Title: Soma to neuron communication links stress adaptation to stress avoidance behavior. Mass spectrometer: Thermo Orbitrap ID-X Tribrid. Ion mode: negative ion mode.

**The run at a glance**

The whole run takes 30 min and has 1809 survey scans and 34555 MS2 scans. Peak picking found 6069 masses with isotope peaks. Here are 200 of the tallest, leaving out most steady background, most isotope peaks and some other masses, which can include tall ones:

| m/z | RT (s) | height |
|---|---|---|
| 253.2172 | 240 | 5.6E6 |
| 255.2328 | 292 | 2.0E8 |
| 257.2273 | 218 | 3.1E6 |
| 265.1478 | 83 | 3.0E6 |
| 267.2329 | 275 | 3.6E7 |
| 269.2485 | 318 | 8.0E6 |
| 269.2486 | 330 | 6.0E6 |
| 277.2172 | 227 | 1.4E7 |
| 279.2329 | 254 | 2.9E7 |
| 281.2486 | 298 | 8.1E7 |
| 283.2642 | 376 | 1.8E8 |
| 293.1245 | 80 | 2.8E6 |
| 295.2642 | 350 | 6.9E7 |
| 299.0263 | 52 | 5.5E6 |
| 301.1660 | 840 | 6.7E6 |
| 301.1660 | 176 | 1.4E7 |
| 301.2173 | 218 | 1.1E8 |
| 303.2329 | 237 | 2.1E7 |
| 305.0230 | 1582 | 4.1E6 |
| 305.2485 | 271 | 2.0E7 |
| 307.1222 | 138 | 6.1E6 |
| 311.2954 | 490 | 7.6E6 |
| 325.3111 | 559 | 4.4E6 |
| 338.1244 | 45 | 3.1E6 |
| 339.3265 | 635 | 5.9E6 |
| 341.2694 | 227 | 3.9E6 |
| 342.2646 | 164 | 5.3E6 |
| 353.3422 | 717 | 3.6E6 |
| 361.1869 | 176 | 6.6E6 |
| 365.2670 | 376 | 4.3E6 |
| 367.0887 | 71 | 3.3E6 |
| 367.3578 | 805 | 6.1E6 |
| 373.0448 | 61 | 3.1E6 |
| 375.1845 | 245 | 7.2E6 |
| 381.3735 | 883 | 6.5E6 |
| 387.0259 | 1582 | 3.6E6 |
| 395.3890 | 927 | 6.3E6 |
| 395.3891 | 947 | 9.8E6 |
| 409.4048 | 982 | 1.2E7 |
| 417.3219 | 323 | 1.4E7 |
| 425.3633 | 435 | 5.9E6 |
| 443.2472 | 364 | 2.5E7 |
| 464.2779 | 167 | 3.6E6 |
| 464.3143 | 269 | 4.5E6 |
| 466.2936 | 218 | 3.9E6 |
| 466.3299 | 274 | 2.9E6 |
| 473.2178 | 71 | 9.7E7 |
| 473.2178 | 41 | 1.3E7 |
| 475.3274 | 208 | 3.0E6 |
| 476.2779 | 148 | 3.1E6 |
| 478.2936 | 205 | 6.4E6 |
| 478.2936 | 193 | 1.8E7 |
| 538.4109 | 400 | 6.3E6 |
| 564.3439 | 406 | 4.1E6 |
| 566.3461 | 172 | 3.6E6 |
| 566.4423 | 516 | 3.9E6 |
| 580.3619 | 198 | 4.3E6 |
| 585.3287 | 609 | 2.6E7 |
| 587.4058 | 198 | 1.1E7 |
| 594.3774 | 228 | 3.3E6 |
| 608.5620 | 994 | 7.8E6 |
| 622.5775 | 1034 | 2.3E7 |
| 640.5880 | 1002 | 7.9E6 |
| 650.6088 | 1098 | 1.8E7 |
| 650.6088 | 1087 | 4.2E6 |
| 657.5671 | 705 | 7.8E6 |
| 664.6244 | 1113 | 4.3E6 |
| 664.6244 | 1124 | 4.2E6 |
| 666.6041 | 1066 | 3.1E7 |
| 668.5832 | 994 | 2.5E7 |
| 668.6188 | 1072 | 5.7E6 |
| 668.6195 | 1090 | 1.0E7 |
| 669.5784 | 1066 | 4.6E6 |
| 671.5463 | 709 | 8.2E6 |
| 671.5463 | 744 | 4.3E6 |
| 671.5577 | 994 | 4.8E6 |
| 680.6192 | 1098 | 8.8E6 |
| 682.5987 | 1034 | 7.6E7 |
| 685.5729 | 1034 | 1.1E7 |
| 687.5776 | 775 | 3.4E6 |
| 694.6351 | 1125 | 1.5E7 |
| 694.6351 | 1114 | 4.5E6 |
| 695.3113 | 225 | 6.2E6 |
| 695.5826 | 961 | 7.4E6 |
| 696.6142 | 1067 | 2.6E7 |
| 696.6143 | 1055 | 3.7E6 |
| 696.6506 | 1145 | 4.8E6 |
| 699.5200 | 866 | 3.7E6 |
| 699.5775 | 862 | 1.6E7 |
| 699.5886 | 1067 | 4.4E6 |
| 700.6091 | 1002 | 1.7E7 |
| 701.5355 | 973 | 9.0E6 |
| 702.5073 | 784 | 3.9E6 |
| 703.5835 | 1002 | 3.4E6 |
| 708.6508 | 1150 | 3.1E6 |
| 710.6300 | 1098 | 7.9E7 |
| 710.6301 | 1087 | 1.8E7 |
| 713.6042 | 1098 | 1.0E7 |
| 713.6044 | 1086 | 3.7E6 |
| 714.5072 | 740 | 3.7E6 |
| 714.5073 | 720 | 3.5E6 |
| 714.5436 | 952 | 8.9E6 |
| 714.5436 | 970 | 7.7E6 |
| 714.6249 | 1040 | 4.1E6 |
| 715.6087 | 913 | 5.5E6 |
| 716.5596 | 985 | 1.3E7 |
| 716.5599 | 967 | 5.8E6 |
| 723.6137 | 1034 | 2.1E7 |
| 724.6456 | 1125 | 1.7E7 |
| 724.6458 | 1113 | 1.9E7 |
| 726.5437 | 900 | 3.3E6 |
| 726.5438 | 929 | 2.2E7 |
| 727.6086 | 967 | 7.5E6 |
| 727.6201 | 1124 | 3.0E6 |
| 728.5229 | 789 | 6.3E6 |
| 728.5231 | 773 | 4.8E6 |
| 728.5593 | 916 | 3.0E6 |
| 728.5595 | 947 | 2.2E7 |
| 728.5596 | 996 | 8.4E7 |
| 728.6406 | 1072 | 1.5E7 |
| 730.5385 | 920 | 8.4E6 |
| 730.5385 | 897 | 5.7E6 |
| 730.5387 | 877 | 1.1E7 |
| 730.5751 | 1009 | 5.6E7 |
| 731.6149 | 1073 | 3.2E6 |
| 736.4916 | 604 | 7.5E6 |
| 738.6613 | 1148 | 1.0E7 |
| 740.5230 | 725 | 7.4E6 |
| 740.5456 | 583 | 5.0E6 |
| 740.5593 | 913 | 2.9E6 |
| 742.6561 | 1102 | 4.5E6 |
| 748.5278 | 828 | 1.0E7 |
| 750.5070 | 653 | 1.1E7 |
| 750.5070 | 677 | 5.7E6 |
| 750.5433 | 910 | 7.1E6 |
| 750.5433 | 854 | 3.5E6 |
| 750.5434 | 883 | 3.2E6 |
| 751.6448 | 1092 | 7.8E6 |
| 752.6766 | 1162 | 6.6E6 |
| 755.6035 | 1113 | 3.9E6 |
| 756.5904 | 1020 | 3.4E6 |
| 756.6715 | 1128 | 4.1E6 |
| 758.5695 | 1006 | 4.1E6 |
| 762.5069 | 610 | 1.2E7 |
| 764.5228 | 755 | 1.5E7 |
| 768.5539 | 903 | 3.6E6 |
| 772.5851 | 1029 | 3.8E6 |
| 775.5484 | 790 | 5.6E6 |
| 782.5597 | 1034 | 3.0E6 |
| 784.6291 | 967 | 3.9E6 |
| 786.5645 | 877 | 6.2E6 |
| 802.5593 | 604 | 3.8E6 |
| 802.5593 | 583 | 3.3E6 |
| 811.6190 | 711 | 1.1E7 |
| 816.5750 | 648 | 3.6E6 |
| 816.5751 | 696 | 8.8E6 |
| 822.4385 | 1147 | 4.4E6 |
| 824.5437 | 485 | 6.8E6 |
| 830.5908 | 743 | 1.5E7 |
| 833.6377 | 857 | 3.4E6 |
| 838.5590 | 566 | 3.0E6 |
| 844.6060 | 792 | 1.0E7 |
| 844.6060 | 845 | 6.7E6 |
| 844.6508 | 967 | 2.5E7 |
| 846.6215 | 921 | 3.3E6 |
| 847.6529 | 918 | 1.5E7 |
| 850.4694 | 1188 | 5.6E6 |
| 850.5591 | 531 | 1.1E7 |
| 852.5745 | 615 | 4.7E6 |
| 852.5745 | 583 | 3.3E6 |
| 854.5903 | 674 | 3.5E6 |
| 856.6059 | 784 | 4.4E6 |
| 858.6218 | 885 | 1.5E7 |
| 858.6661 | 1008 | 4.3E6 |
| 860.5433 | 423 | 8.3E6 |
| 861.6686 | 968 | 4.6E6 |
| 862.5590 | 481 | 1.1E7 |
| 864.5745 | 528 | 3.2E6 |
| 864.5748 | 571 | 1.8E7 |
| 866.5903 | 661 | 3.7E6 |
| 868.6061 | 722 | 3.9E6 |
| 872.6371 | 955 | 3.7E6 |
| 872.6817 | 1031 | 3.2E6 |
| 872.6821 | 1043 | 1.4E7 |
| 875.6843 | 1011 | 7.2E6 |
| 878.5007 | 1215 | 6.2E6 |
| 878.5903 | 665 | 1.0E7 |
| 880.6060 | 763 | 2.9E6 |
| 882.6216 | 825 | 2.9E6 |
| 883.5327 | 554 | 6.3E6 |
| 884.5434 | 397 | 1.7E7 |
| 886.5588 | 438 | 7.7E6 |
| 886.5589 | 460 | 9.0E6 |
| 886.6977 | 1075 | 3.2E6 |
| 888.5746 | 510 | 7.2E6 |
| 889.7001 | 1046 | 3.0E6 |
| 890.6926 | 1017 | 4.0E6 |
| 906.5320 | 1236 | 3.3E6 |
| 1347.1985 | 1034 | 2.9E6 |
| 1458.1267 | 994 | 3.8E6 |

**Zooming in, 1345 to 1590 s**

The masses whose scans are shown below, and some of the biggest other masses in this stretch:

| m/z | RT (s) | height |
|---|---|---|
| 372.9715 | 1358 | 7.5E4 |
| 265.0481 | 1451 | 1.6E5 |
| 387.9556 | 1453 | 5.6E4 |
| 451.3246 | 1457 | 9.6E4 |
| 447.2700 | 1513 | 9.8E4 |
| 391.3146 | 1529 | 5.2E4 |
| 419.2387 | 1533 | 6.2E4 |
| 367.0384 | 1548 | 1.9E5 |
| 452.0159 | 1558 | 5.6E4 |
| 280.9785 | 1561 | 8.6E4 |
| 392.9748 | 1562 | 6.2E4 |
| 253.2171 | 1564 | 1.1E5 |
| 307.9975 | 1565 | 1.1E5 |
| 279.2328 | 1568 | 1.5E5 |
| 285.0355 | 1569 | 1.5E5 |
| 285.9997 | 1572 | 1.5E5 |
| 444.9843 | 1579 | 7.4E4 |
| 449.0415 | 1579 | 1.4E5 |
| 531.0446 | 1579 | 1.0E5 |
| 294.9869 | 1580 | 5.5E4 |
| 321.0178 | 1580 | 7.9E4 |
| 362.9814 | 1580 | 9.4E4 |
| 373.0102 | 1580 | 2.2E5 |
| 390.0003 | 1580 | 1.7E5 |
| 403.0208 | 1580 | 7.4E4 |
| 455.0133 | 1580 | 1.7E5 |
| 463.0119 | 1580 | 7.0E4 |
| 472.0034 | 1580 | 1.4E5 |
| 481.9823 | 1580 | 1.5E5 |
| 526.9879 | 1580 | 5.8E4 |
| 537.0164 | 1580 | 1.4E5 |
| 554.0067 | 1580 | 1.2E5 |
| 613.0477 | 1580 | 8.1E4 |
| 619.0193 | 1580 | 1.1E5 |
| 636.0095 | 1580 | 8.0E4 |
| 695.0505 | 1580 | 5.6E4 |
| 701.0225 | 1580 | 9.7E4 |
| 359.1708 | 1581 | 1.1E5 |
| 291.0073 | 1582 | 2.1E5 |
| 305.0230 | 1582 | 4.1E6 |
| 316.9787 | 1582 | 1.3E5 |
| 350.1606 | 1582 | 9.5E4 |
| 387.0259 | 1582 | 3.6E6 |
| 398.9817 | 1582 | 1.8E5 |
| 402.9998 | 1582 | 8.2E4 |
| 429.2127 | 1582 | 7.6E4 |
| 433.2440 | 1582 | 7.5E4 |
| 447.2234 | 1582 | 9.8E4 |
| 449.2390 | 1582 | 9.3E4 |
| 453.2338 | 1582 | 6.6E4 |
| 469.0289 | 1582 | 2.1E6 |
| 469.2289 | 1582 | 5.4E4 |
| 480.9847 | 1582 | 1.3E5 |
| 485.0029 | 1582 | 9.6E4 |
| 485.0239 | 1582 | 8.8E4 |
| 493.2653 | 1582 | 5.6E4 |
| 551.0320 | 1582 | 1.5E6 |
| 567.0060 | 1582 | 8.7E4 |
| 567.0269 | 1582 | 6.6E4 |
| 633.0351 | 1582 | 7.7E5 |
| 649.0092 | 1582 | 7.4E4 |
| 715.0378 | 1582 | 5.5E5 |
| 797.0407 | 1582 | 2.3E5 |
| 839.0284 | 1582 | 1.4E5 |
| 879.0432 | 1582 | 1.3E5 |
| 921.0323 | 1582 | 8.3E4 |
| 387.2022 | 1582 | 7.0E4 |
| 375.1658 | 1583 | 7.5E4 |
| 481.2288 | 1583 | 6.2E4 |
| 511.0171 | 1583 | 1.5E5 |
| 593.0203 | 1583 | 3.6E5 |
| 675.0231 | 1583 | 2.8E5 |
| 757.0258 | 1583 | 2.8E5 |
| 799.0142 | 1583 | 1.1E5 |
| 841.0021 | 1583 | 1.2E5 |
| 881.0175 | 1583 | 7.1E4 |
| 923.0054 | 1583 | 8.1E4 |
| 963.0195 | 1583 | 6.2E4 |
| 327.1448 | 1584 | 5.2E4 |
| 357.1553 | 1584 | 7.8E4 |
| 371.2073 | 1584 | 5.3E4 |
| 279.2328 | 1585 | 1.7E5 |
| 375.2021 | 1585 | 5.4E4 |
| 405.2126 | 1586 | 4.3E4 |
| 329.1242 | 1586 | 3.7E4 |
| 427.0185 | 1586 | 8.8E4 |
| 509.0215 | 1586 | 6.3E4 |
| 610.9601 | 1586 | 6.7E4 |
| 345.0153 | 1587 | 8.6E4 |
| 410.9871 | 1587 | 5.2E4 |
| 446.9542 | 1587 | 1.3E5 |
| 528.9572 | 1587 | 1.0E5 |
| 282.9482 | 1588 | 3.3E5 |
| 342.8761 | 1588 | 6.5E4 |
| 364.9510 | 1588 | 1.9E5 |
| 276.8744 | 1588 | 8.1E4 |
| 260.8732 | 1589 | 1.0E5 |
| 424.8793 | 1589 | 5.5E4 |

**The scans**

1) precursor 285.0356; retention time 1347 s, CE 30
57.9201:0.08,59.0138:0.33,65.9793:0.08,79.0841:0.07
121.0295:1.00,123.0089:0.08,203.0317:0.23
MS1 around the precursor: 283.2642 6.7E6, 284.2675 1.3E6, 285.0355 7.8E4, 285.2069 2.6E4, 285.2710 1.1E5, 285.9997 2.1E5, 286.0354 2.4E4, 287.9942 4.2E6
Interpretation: Formula candidates: C10H9N2O8-, score 0.22. The spectrum may be mixed.

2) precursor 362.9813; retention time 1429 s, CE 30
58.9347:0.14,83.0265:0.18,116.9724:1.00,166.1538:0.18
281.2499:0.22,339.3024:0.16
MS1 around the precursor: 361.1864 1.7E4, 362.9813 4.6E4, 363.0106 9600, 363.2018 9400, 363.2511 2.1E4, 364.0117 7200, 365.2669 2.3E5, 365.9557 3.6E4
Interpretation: Likely salt cluster ion: C8H12O8ClNa4-. This scan alone may not settle the call. Confidence 0.87.

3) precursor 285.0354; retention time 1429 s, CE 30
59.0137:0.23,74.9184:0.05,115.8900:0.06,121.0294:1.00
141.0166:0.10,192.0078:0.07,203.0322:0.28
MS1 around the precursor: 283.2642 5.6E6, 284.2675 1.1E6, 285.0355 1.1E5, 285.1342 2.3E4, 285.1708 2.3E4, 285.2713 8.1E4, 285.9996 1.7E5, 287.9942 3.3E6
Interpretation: Formula candidates: C10H9N2O8-, score 0.18. The spectrum may be mixed.

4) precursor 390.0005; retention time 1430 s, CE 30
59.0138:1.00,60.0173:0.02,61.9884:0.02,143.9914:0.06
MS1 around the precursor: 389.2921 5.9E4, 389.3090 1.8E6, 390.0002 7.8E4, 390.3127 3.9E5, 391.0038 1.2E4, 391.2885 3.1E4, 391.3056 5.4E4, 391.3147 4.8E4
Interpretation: Likely salt cluster ion: C8H12NO11Na4-. Confidence 0.97. The spectrum may be mixed.

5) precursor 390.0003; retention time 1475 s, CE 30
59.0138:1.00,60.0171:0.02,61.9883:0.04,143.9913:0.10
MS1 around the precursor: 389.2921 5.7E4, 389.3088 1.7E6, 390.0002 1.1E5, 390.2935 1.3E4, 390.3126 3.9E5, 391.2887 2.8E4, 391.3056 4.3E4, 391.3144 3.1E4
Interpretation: Likely salt cluster ion: C8H12NO11Na4-. Confidence 0.97. The spectrum may be mixed.

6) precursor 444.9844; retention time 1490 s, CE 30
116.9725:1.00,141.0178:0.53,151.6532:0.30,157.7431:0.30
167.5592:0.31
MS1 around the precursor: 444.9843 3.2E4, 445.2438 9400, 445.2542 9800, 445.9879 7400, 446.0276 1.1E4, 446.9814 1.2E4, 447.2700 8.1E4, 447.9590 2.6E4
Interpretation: Reads as inorganic or metal-containing ion. Confidence 0.80.

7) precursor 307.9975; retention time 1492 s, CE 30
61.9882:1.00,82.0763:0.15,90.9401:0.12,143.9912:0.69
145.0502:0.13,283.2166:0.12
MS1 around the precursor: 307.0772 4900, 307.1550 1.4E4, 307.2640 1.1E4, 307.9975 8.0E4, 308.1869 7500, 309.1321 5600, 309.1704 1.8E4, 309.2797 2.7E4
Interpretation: Likely salt cluster ion: C6H9NO9Na3-. This scan alone may not settle the call. Confidence 0.93.

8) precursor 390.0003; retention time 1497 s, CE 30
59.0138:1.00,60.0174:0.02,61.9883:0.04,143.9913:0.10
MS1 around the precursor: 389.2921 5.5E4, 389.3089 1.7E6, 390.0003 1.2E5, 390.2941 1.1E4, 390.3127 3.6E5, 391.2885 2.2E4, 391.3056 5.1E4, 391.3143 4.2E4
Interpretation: Likely salt cluster ion: C8H12NO11Na4-. Confidence 0.97. The spectrum may be mixed.

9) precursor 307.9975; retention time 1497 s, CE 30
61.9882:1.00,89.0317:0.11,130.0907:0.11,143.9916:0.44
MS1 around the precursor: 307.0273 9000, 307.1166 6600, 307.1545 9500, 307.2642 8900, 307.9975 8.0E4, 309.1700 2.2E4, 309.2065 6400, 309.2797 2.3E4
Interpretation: Likely salt cluster ion: C6H9NO9Na3-. This scan alone may not settle the call. Confidence 0.94.

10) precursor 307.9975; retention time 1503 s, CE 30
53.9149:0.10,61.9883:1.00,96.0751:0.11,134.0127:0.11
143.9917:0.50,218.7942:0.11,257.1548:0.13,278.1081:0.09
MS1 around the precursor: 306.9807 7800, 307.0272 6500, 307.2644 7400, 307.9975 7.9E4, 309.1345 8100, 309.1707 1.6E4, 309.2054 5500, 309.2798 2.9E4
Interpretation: Likely salt cluster ion: C6H9NO9Na3-. This scan alone may not settle the call. Confidence 0.94.

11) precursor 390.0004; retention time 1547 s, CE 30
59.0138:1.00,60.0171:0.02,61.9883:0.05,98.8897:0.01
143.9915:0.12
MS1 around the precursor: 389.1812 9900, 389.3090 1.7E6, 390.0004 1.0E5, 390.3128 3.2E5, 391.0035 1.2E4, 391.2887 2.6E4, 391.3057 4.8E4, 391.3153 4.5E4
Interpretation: Likely salt cluster ion: C8H12NO11Na4-. Confidence 0.97. The spectrum may be mixed.

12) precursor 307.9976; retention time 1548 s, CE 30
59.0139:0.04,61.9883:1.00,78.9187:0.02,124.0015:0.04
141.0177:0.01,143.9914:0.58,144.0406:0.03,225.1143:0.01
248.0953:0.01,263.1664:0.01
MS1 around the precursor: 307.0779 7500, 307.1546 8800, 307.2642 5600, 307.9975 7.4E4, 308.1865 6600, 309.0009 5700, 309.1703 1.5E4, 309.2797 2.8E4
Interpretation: Likely salt cluster ion: C6H9NO9Na3-. Confidence 0.97.

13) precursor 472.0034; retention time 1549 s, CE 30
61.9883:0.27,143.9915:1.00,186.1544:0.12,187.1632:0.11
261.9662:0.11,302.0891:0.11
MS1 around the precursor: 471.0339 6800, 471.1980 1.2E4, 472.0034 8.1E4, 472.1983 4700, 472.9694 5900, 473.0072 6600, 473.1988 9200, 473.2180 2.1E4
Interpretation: Formula candidates: C13H14NO16S-, score 0.26.

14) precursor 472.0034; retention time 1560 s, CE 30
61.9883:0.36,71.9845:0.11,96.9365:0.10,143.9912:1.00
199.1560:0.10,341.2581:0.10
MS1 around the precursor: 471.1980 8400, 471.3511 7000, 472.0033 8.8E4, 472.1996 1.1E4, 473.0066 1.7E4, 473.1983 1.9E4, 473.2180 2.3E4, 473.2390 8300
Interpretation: Formula candidates: C13H14NO16S-, score 0.22.

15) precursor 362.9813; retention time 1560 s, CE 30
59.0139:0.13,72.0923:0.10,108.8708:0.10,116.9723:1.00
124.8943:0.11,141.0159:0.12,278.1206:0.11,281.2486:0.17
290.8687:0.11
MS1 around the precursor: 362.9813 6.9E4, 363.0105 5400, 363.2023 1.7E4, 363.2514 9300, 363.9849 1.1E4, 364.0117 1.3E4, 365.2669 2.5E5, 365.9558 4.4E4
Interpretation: Likely salt cluster ion: C8H12O8ClNa4-. Confidence 0.97.

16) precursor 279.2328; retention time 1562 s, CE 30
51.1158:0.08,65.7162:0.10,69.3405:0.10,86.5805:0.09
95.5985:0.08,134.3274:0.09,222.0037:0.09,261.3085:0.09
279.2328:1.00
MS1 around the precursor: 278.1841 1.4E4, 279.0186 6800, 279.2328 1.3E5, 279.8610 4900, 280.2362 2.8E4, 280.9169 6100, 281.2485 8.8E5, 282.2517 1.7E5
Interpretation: The ion is C18H31O2-. This scan alone may not settle the call.

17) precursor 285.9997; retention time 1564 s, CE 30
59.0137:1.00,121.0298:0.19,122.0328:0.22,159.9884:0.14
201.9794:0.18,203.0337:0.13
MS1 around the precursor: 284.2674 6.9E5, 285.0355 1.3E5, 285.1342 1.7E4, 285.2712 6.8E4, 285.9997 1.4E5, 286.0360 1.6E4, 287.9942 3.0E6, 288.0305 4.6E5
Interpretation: Formula candidates: C6H10ClN3O6P-, score 0.24; C5H10N3O7P2-, score 0.17; C7H10Cl2N3O5-, score 0.16.

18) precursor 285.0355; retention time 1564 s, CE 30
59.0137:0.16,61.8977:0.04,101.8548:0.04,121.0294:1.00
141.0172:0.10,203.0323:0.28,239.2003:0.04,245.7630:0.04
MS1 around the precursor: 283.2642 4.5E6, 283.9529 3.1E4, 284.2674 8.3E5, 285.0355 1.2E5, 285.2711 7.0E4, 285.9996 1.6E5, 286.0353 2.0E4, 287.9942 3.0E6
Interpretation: Formula candidates: C10H9N2O8-, score 0.18. The spectrum may be mixed.

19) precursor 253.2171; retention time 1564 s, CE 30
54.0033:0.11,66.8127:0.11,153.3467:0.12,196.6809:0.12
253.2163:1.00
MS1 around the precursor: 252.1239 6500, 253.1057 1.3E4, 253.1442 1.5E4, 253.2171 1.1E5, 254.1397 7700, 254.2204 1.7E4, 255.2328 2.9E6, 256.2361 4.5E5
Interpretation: The ion is C16H29O2-. This scan alone may not settle the call.

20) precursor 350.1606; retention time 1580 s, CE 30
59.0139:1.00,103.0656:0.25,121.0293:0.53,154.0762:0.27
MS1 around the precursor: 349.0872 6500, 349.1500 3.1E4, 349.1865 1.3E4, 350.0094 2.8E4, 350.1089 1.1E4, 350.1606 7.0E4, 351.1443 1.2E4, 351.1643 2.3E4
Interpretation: The ion is C18H24NO6-. Confidence 0.93.
Peaks: 59.0139 = C2H3O2-; 121.0293 = C7H5O2-

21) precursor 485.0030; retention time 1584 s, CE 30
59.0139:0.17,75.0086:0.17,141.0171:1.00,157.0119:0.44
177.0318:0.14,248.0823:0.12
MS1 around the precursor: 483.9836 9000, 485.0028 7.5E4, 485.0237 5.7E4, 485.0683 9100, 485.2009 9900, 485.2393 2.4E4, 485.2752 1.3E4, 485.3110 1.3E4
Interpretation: Likely salt cluster ion: C10H18O14PNa4-. Confidence 0.55. The spectrum may be mixed.

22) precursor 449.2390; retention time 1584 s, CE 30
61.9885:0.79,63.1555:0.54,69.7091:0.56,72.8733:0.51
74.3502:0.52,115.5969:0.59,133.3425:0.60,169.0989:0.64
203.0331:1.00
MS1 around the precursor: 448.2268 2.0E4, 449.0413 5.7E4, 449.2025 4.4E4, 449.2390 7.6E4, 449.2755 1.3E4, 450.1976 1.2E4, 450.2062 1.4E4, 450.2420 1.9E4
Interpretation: Ion formula probably C21H37O10-. This ion alone may not settle the call. Much of the strong signal is not assigned to this ion. The spectrum may be mixed.

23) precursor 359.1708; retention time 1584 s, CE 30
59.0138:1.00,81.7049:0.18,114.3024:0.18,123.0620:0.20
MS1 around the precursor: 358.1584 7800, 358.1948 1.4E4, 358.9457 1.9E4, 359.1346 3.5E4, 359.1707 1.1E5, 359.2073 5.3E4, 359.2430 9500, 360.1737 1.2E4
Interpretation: Ion formula probably C17H27O8-. This scan alone may not settle the call. Confidence 0.88. The spectrum may be mixed.
Peaks: 59.0138 = C2H3O2-

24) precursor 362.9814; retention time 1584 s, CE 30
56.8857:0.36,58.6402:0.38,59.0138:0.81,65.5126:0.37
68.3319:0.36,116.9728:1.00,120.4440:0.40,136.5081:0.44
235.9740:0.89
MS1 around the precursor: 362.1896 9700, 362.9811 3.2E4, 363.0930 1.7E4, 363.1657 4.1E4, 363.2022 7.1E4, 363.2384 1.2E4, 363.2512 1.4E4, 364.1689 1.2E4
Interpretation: Reads as inorganic or metal-containing ion. Confidence 0.80. The spectrum may be mixed.

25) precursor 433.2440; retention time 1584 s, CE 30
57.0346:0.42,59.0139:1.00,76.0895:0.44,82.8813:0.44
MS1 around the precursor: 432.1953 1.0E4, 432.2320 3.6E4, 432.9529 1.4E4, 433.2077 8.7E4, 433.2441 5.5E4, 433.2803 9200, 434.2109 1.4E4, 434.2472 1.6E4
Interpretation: Ion formula probably C21H37O9-. Confidence 0.64. The spectrum may be mixed.
Peaks: 57.0346 = C3H5O-; 59.0139 = C2H3O2-

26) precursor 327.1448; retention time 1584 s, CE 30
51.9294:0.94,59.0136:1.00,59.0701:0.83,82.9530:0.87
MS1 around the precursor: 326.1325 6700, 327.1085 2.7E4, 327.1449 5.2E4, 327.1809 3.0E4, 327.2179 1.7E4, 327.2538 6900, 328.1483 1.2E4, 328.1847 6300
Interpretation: Ion formula probably C16H23O7-. This scan alone may not settle the call. Much of the strong signal is not assigned to this ion. The spectrum may be mixed.

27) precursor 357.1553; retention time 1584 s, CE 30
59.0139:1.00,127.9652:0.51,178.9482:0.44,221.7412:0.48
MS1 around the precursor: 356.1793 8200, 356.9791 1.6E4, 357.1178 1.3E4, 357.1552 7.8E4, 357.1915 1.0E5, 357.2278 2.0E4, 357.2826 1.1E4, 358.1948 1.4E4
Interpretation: The ion is C17H25O8-. This scan alone may not settle the call. Much of the strong signal is not assigned to this ion. The spectrum may be mixed.

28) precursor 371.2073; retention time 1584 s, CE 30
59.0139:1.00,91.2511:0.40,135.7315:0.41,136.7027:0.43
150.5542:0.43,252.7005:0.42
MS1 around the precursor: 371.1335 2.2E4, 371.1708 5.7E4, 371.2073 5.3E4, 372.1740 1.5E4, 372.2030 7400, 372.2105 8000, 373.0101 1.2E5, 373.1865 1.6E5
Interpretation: Ion formula probably C19H31O7-. This scan alone may not settle the call. Much of the strong signal is not assigned to this ion. The spectrum may be mixed.

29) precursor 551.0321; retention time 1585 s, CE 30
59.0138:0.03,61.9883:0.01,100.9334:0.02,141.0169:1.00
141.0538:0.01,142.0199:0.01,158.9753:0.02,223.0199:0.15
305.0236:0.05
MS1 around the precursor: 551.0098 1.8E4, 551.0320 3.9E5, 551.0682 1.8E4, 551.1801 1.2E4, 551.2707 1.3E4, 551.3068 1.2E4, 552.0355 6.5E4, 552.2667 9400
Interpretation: Likely salt cluster ion: C14H21O14Na6-. Confidence 0.94.

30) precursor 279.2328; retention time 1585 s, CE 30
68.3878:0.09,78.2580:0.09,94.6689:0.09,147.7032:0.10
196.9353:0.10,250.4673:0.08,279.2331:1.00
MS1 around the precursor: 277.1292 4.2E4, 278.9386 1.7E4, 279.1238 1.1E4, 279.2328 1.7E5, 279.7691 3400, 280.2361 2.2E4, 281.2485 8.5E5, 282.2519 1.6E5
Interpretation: The ion is C18H31O2-. This scan alone may not settle the call.

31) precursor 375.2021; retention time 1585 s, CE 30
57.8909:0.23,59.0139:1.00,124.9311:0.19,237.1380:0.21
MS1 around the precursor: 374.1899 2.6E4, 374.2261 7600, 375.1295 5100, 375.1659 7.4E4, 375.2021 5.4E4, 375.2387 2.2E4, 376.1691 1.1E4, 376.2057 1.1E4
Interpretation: Ion formula probably C18H31O8-. Confidence 0.90. The spectrum may be mixed.
Peaks: 59.0139 = C2H3O2-

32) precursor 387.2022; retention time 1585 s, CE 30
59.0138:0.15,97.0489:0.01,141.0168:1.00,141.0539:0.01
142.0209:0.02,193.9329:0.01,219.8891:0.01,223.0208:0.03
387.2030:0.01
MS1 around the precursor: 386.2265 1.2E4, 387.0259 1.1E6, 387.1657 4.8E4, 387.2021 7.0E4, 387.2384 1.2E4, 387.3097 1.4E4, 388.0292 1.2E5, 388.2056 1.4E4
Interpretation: Ion formula probably C19H31O8-. This scan alone may not settle the call. Much of the strong signal is not assigned to this ion. The spectrum may be mixed.

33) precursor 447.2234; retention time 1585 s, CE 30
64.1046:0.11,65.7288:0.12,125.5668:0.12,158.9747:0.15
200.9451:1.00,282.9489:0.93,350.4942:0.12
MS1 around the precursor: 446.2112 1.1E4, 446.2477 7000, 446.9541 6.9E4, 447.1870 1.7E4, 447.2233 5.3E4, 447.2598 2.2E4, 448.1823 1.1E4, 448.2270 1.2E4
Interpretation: Ion formula probably C21H35O10-. This scan alone may not settle the call. Much of the strong signal is not assigned to this ion. The spectrum may be mixed.

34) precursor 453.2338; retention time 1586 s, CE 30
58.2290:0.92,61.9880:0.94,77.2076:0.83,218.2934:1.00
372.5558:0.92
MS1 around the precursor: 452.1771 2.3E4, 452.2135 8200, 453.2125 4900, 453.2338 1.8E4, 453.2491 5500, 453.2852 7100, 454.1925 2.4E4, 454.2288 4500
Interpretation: Ion formula probably C20H37O11-. This ion alone may not settle the call. Much of the strong signal is not assigned to this ion. The spectrum may be mixed.

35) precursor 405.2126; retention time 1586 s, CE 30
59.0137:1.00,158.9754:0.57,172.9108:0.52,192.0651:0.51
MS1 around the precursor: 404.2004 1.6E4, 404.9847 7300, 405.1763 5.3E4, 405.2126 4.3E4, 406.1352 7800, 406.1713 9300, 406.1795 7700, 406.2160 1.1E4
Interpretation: Ion formula probably C19H33O9-. This ion alone may not settle the call. The spectrum may be mixed.

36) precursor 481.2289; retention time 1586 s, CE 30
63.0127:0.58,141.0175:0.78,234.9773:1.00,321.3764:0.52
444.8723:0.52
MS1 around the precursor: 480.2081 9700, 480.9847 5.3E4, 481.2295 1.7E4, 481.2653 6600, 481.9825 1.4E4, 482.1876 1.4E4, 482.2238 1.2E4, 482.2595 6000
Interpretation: Ion formula probably C21H37O12-. This ion alone may not settle the call. Much of the strong signal is not assigned to this ion. The spectrum may be mixed.

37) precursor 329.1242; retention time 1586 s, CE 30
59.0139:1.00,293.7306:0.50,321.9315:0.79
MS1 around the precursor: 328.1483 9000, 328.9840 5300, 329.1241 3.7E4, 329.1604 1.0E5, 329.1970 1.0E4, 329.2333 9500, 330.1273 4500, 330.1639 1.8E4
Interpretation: Ion formula probably C15H21O8-. This scan alone may not settle the call. The spectrum may be mixed.

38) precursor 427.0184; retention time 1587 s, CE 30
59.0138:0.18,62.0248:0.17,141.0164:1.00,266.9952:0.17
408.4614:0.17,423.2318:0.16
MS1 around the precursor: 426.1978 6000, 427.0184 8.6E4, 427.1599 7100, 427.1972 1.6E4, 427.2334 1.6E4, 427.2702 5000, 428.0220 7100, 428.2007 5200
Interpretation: Likely salt cluster ion: C10H16O11Na5-. This scan alone may not settle the call. Confidence 0.91.

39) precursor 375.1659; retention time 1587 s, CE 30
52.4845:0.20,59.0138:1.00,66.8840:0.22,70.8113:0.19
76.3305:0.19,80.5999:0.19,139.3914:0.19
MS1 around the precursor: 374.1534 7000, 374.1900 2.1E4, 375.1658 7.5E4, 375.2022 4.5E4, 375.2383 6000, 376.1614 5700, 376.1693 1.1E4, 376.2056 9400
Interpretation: The ion is C17H27O9-. This scan alone may not settle the call. Much of the strong signal is not assigned to this ion.

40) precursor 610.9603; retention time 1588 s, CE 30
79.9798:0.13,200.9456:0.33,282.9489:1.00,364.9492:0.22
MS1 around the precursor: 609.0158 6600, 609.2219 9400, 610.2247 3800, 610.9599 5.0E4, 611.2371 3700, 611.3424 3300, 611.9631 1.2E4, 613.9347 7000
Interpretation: Reads as inorganic or metal-containing ion. Confidence 0.80.

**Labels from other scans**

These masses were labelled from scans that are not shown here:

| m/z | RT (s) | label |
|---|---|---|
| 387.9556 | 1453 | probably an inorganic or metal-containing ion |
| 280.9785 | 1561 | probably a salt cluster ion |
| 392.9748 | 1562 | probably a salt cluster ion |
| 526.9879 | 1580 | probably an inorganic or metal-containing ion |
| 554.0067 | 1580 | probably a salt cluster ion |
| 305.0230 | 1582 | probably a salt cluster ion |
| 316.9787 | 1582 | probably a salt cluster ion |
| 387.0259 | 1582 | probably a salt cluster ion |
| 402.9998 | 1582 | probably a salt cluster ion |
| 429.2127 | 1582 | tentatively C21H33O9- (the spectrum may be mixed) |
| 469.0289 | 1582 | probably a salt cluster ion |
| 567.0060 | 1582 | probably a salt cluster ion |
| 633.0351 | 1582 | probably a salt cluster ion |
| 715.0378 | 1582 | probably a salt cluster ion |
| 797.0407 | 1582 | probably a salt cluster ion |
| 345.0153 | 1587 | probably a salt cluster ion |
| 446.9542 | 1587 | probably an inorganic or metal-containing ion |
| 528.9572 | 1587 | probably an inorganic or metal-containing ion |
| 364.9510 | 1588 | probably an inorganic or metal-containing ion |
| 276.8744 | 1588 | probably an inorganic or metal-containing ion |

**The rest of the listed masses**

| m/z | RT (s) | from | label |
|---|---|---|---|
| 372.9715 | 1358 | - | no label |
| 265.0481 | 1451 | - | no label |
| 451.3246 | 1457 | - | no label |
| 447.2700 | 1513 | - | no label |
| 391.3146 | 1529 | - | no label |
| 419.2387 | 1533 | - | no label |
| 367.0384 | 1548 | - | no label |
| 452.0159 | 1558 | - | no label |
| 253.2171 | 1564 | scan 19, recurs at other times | probably C16H29O2- (perhaps background, or a peak's tail) |
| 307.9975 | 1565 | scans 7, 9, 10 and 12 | probably a salt cluster ion |
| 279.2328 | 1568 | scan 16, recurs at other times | probably C18H31O2- (perhaps background, or a peak's tail) |
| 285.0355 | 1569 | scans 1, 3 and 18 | no label |
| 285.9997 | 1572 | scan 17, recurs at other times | no label (perhaps background, or a peak's tail) |
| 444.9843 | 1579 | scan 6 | probably an inorganic or metal-containing ion |
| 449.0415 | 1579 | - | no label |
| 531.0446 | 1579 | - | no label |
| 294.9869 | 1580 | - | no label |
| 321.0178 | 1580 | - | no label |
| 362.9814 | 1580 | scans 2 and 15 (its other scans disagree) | probably a salt cluster ion |
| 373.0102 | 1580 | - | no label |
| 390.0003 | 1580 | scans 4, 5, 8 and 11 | probably a salt cluster ion |
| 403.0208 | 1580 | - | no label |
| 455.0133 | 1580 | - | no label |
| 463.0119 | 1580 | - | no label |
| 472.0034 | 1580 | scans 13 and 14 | no label |
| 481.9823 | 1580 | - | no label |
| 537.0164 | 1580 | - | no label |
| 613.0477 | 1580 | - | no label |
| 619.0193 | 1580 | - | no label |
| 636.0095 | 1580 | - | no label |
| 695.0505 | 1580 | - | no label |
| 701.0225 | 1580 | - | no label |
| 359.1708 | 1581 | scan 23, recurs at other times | tentatively C17H27O8- (the spectrum may be mixed) (perhaps background, or a peak's tail) |
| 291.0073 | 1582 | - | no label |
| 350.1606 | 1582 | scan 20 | C18H24NO6- |
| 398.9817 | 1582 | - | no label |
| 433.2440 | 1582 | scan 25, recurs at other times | tentatively C21H37O9- (the spectrum may be mixed) (perhaps background, or a peak's tail) |
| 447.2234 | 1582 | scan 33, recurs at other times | tentatively C21H35O10- (the spectrum may be mixed) (perhaps background, or a peak's tail) |
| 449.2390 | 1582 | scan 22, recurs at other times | tentatively C21H37O10- (the spectrum may be mixed) (perhaps background, or a peak's tail) |
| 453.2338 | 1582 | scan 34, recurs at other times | tentatively C20H37O11- (the spectrum may be mixed) (perhaps background, or a peak's tail) |
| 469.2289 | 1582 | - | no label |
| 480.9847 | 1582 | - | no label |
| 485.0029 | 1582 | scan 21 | probably a salt cluster ion |
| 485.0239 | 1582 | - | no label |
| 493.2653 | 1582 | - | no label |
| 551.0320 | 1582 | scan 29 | probably a salt cluster ion |
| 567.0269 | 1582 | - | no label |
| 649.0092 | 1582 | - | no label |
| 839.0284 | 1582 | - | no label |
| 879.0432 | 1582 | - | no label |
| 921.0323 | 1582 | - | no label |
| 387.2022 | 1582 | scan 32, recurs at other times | tentatively C19H31O8- (the spectrum may be mixed) (perhaps background, or a peak's tail) |
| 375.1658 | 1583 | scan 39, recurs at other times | probably C17H27O9- (the spectrum may be mixed) (perhaps background, or a peak's tail) |
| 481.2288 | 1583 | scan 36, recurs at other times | tentatively C21H37O12- (the spectrum may be mixed) (perhaps background, or a peak's tail) |
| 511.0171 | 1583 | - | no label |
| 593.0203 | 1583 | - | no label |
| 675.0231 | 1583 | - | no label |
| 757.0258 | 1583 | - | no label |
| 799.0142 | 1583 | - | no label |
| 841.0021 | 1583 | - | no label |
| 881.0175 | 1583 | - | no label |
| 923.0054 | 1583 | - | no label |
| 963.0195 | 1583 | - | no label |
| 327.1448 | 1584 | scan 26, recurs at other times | tentatively C16H23O7- (the spectrum may be mixed) (perhaps background, or a peak's tail) |
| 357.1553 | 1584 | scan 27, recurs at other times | probably C17H25O8- (the spectrum may be mixed) (perhaps background, or a peak's tail) |
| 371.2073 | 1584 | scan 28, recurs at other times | tentatively C19H31O7- (the spectrum may be mixed) (perhaps background, or a peak's tail) |
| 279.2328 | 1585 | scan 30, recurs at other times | probably C18H31O2- (perhaps background, or a peak's tail) |
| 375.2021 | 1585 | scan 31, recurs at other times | tentatively C18H31O8- (the spectrum may be mixed) (perhaps background, or a peak's tail) |
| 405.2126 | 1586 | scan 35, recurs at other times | tentatively C19H33O9- (the spectrum may be mixed) (perhaps background, or a peak's tail) |
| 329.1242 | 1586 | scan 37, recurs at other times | tentatively C15H21O8- (the spectrum may be mixed) (perhaps background, or a peak's tail) |
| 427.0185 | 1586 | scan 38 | probably a salt cluster ion |
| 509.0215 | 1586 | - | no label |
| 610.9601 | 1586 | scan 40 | probably an inorganic or metal-containing ion |
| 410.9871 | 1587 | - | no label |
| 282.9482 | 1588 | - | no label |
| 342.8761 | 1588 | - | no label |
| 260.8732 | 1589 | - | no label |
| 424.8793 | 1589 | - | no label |